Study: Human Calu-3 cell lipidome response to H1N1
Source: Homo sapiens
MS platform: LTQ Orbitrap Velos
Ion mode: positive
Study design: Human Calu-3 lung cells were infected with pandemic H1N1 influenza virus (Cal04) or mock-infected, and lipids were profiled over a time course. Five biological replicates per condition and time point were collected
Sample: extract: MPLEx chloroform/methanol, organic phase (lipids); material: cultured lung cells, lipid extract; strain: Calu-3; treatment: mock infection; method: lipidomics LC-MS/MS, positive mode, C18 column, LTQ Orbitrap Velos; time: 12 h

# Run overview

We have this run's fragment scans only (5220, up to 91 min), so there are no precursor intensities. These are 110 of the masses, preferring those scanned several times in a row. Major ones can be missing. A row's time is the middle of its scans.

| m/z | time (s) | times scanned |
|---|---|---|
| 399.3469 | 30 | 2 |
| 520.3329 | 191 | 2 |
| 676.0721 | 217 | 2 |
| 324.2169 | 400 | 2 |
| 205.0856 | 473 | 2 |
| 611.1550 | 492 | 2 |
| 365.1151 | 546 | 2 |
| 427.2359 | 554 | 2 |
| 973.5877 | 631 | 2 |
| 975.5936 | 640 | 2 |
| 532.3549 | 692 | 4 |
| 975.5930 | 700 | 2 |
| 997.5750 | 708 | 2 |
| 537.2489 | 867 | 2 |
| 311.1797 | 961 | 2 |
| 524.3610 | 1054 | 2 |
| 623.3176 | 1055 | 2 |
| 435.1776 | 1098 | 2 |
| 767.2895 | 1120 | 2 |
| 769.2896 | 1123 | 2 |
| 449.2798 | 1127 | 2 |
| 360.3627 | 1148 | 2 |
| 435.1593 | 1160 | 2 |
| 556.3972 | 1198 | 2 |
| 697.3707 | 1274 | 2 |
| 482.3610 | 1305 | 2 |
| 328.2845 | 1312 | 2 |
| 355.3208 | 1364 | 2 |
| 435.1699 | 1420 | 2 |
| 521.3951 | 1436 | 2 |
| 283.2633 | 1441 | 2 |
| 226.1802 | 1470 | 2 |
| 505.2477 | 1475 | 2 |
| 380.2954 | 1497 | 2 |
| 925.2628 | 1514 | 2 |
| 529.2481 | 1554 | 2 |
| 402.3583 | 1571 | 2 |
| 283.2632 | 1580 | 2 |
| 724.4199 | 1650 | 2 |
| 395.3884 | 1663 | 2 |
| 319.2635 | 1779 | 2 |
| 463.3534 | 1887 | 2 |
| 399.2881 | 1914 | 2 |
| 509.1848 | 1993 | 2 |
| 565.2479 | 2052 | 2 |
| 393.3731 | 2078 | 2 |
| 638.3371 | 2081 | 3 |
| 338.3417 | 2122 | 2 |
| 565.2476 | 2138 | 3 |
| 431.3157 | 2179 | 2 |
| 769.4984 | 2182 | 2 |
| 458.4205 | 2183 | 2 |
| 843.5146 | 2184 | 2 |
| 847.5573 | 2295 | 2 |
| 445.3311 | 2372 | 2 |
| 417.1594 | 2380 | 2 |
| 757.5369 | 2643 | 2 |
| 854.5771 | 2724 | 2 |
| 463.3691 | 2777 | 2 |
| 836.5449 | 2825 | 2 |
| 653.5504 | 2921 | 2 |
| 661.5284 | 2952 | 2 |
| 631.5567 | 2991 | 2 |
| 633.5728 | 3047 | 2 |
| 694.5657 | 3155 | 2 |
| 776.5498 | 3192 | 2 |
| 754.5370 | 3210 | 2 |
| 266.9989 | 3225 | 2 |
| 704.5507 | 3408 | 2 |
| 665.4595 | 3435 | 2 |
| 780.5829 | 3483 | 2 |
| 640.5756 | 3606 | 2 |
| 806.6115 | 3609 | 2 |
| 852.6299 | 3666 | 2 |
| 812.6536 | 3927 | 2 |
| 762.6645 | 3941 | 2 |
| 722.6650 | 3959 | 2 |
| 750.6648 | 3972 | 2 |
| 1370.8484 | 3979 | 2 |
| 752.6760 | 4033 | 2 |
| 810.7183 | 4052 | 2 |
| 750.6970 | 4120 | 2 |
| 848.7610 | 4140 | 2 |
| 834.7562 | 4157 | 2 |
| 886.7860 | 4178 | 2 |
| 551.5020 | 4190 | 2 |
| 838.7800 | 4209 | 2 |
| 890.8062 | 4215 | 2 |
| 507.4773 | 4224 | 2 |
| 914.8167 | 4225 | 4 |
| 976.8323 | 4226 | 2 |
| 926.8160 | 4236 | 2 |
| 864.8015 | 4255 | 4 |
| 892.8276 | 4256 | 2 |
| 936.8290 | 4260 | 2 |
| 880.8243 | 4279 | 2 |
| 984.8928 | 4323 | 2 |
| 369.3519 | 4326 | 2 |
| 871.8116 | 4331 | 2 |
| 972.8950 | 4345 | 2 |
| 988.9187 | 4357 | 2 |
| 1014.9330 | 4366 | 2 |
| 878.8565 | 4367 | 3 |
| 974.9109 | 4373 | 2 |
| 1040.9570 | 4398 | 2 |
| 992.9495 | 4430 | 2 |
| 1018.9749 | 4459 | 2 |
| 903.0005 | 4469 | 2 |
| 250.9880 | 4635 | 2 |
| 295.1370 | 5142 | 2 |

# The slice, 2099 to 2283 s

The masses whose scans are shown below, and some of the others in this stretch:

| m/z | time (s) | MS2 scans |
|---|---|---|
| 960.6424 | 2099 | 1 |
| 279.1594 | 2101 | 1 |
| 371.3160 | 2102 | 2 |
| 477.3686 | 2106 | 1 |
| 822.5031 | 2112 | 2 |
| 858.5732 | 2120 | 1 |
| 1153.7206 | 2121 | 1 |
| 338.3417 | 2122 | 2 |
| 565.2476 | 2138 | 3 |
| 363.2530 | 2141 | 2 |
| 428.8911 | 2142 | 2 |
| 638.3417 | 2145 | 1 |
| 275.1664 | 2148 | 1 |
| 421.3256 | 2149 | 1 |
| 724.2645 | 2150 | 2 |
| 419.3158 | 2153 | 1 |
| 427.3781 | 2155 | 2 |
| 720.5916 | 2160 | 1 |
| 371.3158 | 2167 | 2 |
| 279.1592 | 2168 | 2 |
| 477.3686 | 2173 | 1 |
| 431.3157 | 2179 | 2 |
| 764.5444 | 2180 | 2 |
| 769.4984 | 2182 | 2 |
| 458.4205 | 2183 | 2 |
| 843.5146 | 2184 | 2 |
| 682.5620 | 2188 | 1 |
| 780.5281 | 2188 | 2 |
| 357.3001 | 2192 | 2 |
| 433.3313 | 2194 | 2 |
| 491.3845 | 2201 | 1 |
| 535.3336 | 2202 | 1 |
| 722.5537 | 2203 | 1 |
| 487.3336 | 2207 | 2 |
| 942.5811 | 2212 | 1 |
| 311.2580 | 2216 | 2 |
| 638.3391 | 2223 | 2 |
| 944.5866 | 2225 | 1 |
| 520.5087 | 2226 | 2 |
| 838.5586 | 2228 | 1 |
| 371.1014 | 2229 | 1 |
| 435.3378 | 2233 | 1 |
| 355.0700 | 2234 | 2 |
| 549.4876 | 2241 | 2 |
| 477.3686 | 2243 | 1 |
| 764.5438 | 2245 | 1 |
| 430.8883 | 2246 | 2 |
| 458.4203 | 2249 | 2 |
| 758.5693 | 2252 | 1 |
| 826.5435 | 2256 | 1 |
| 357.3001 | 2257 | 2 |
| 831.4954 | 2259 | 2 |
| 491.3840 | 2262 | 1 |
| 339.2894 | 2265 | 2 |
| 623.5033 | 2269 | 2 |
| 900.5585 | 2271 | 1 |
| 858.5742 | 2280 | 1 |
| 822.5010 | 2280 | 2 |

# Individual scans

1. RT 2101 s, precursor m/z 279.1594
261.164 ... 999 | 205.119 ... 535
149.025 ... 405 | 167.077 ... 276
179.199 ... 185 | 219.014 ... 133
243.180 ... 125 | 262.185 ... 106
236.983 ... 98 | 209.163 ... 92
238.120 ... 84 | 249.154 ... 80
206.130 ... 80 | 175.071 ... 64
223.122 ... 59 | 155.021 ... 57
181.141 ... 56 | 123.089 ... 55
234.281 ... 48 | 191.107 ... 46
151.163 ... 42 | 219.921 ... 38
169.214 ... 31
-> The ion is C16H23O4+. A better scan would help confirm this. Much of the strong signal is not assigned to this ion.

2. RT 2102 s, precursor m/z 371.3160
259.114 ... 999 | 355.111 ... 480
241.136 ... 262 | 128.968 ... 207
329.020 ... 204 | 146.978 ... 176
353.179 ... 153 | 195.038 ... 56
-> The ion is C22H43O4+. A better scan would help confirm this. Much of the strong signal is not assigned to this ion.

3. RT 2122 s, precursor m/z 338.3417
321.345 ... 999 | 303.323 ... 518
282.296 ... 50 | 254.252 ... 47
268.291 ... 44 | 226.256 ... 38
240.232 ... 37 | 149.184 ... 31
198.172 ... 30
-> Best ion formula, uncertain: C22H44NO+. A better scan would help confirm this. Much of the strong signal is not assigned to this ion.

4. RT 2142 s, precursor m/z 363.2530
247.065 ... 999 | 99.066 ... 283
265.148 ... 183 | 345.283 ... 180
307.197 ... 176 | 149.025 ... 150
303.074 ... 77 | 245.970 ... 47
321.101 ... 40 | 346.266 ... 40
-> Best ion formula, uncertain: C22H35O4+. Much of the strong signal is not assigned to this ion.

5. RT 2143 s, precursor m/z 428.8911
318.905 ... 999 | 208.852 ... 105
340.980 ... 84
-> The ion is C9H16Cl6O4P+. A better scan would help confirm this. Much of the strong signal is not assigned to this ion.

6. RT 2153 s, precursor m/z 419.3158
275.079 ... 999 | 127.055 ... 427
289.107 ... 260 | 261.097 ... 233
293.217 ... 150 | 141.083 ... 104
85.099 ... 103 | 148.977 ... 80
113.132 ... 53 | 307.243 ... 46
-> Best ion formula, uncertain: C26H43O4+. Much of the strong signal is not assigned to this ion.

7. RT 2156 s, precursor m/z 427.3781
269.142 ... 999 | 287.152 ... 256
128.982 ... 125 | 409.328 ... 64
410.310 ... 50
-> The ion is C26H51O4+. A better scan would help confirm this. Much of the strong signal is not assigned to this ion.

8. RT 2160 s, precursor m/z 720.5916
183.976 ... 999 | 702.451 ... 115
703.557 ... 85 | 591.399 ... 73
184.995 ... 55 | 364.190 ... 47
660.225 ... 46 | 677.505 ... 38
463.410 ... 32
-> Best ion formula, uncertain: C40H83NO7P+. A better scan would help confirm this. Confidence 0.76.

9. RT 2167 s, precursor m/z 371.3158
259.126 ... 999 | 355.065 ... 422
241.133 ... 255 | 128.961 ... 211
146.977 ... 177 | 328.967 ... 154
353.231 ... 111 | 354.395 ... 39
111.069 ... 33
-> The ion is C22H43O4+. A better scan would help confirm this. Much of the strong signal is not assigned to this ion.

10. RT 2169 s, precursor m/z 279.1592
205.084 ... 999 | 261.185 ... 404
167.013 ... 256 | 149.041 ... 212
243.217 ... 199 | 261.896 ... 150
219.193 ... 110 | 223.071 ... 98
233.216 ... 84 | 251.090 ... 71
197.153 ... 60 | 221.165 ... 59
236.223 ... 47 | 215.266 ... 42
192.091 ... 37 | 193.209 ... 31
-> Best ion formula, uncertain: C16H23O4+.

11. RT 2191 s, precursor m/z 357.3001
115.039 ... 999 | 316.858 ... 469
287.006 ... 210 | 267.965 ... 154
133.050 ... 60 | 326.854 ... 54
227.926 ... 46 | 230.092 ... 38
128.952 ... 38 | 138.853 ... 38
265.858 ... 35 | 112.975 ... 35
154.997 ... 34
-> Best ion formula, uncertain: C21H41O4+. Confidence 0.62.
Annotated peaks:
- m/z 115.039 C5H7O3+
- m/z 133.050 C5H9O4+

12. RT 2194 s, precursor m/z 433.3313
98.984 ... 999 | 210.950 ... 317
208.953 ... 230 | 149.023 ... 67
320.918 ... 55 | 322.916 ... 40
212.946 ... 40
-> Best ion formula, uncertain: C27H45O4+. This ion alone may not settle the call. Much of the strong signal is not assigned to this ion.

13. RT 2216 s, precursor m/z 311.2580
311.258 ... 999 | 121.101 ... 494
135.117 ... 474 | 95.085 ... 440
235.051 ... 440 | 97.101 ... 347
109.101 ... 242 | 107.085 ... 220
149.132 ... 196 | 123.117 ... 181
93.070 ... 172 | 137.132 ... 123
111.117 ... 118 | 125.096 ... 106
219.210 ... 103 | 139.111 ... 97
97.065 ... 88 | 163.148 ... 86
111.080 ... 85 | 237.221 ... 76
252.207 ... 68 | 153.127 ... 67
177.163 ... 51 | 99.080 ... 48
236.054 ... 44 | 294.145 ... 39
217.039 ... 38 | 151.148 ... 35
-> The ion is C19H35O3+. Confidence 1.00.
Annotated peaks:
- m/z 93.070 C7H9+
- m/z 95.085 C7H11+
- m/z 97.065 C6H9O+
- m/z 97.101 C7H13+
- m/z 99.080 C6H11O+
- m/z 107.085 C8H11+
- m/z 109.101 C8H13+
- m/z 111.080 C7H11O+
- m/z 111.117 C8H15+
- m/z 121.101 C9H13+
- m/z 123.117 C9H15+
- m/z 125.096 C8H13O+
- m/z 135.117 C10H15+
- m/z 137.132 C10H17+
- m/z 139.111 C9H15O+
- m/z 149.132 C11H17+
- m/z 151.148 C11H19+
- m/z 153.127 C10H17O+
- m/z 163.148 C12H19+
- m/z 177.163 C13H21+
- m/z 219.210 C16H27+
- m/z 237.221 C16H29O+
- m/z 311.258 C19H35O3+ (precursor)

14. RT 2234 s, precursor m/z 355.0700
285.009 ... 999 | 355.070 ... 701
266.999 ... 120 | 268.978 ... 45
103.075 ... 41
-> Reads as siloxane background ion. Confidence 0.95.

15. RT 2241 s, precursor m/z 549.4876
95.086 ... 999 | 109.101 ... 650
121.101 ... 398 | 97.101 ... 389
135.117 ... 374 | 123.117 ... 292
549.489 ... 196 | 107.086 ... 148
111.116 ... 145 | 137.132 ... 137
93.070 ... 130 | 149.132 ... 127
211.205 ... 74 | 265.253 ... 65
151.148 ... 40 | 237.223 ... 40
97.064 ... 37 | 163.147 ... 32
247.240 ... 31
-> Ion C35H65O4+, likely [M+H-H2O]+ of C35H66O5; structure open. Confidence 0.90.
Annotated peaks:
- m/z 93.070 C7H9+
- m/z 95.086 C7H11+
- m/z 97.101 C7H13+
- m/z 107.086 C8H11+
- m/z 109.101 C8H13+
- m/z 111.116 C8H15+
- m/z 121.101 C9H13+
- m/z 123.117 C9H15+
- m/z 135.117 C10H15+
- m/z 137.132 C10H17+
- m/z 149.132 C11H17+
- m/z 211.205 C14H27O+
- m/z 265.253 C18H33O+
- m/z 549.489 C35H65O4+ (precursor)

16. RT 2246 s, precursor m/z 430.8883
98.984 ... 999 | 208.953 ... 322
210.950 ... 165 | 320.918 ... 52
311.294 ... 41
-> Reads as inorganic or metal-containing ion. Confidence 0.80.

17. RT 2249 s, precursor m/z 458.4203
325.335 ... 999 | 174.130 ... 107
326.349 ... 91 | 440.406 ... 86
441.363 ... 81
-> The ion is C27H56NO4+. A better scan would help confirm this.

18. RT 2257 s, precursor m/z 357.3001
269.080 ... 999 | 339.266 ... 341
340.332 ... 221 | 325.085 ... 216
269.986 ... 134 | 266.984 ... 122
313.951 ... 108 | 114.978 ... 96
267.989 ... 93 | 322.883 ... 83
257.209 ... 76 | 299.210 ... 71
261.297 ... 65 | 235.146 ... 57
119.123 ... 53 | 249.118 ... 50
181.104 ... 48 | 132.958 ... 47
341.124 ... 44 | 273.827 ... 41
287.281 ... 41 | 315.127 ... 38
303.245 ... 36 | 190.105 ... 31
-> Best ion formula, uncertain: C21H41O4+. A better scan would help confirm this.

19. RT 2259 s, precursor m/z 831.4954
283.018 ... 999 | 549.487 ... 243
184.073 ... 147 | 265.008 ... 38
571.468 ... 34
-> Ion C41H77NaO13P+, likely [M+Na]+ of C41H77O13P; structure open. Confidence 0.99. Class: Glycerophospholipids.
Annotated peaks:
- m/z 283.018 C6H13NaO9P+

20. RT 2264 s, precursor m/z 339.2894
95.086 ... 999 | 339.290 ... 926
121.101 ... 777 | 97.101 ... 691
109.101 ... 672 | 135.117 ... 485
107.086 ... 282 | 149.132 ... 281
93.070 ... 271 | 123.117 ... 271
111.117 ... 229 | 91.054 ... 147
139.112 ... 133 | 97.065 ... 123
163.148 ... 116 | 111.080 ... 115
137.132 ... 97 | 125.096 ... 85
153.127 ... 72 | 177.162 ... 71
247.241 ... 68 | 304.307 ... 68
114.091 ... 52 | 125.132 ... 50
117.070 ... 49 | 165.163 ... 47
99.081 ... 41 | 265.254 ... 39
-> The ion is C21H39O3+. Confidence 1.00.
Annotated peaks:
- m/z 91.054 C7H7+
- m/z 93.070 C7H9+
- m/z 95.086 C7H11+
- m/z 97.065 C6H9O+
- m/z 97.101 C7H13+
- m/z 99.081 C6H11O+
- m/z 107.086 C8H11+
- m/z 109.101 C8H13+
- m/z 111.080 C7H11O+
- m/z 111.117 C8H15+
- m/z 117.070 C9H9+
- m/z 121.101 C9H13+
- m/z 123.117 C9H15+
- m/z 125.096 C8H13O+
- m/z 125.132 C9H17+
- m/z 135.117 C10H15+
- m/z 137.132 C10H17+
- m/z 139.112 C9H15O+
- m/z 149.132 C11H17+
- m/z 153.127 C10H17O+
- m/z 163.148 C12H19+
- m/z 165.163 C12H21+
- m/z 247.241 C18H31+
- m/z 339.290 C21H39O3+ (precursor)

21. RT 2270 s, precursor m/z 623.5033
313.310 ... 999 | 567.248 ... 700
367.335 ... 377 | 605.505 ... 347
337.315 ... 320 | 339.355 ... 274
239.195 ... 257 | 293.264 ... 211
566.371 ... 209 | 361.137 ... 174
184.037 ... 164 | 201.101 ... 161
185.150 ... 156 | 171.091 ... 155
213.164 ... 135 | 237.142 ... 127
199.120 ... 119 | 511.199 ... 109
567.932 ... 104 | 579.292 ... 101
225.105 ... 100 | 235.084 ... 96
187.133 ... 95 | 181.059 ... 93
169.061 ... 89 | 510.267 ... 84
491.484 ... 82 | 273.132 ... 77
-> The ion is C41H67O4+. A better scan would help confirm this.

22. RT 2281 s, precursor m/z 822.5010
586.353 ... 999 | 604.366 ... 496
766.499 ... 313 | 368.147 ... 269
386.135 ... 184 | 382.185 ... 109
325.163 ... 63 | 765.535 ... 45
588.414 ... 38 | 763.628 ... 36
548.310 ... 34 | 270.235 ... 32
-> Ion C48H69N3NaO7+, likely [M+Na]+ of C48H69N3O7; structure open. A better scan would help confirm this. Confidence 0.83.
Annotated peaks:
- m/z 586.353 C37H48NO5+
- m/z 766.499 C47H69NNaO6+
Possible structures for C48H69N3O7 [M+Na]+ (probability):
- CC(C)(C)c1cc(Cn2c(=O)n(Cc3cc(C(C)(C)C)c(O)c(C(C)(C)C)c3)c(=O)n(Cc3cc(C(C)(C)C)c(O)c(C(C)(C)CO)c3)c2=O)cc(C(C)(C)C)c1O (in silico): 5%
- CC(C)(C)c1cc(Cn2c(=O)n(Cc3cc(C(C)(C)C)c(O)c(C(C)(C)C)c3)c(=O)n(C(O)c3cc(C(C)(C)C)c(O)c(C(C)(C)C)c3)c2=O)cc(C(C)(C)C)c1O (in silico): 3%
- CC(C)(C)c1cc(Cn2c(=O)n(Cc3cc(C(C)(C)C)c(O)c(C(C)(C)C)c3)c(=O)n(Cc3cc(C(C)(C)C)c(O)c(C(C)(C)C)c3O)c2=O)cc(C(C)(C)C)c1O (in silico): 3%
- other: 89%

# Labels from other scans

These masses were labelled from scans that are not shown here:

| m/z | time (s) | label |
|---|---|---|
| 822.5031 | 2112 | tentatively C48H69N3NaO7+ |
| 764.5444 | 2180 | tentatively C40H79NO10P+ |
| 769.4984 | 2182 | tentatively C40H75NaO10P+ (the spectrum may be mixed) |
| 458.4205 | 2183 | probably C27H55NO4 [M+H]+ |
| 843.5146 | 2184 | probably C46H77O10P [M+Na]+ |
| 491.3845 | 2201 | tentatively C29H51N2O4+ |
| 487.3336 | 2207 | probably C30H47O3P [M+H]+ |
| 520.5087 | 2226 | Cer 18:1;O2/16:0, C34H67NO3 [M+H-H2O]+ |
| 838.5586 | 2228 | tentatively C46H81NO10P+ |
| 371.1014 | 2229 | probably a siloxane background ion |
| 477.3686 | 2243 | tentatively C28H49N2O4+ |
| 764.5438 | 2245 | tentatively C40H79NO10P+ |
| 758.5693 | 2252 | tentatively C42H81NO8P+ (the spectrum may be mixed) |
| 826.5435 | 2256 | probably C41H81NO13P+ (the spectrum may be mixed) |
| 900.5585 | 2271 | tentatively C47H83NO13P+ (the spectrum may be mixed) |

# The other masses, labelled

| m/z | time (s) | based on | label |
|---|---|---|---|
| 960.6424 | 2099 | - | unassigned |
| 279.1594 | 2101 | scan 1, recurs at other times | probably C16H23O4+ (the spectrum may be mixed) (perhaps background, or a peak's tail) |
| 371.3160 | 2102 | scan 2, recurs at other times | probably C22H43O4+ (the spectrum may be mixed) (perhaps background, or a peak's tail) |
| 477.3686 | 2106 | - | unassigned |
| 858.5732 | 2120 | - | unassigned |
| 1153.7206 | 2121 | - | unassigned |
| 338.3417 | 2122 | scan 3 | tentatively C22H44NO+ (the spectrum may be mixed) |
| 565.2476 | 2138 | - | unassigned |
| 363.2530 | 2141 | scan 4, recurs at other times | tentatively C22H35O4+ (the spectrum may be mixed) (perhaps background, or a peak's tail) |
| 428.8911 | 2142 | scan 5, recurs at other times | probably C9H16Cl6O4P+ (the spectrum may be mixed) (perhaps background, or a peak's tail) |
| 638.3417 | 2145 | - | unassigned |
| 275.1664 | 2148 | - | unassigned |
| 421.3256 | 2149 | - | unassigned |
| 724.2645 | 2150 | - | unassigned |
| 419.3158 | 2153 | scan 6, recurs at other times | tentatively C26H43O4+ (the spectrum may be mixed) (perhaps background, or a peak's tail) |
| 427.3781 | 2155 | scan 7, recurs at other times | probably C26H51O4+ (the spectrum may be mixed) (perhaps background, or a peak's tail) |
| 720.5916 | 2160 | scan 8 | tentatively C40H83NO7P+ |
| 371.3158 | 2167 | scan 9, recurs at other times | probably C22H43O4+ (the spectrum may be mixed) (perhaps background, or a peak's tail) |
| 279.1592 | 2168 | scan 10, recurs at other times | tentatively C16H23O4+ (perhaps background, or a peak's tail) |
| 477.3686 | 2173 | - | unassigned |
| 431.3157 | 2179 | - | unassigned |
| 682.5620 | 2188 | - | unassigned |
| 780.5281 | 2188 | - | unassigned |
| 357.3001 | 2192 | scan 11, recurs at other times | tentatively C21H41O4+ (perhaps background, or a peak's tail) |
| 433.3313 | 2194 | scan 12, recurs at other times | tentatively C27H45O4+ (the spectrum may be mixed) (perhaps background, or a peak's tail) |
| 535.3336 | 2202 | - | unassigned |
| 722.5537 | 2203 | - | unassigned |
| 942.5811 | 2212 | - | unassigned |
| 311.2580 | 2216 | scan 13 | C19H35O3+ |
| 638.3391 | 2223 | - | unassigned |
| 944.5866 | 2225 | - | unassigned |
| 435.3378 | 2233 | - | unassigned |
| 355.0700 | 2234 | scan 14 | probably a siloxane background ion |
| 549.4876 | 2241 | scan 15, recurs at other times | probably C35H66O5 [M+H-H2O]+ (perhaps background, or a peak's tail) |
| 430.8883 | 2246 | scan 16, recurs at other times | probably an inorganic or metal-containing ion (perhaps background, or a peak's tail) |
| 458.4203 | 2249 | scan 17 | probably C27H56NO4+ |
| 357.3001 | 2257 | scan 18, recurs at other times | tentatively C21H41O4+ (perhaps background, or a peak's tail) |
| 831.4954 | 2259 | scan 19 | probably C41H77O13P [M+Na]+ |
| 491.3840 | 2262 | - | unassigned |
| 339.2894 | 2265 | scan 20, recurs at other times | C21H39O3+ (perhaps background, or a peak's tail) |
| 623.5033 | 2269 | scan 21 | probably C41H67O4+ |
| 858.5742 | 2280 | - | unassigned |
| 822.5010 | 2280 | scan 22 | probably C48H69N3O7 [M+Na]+ |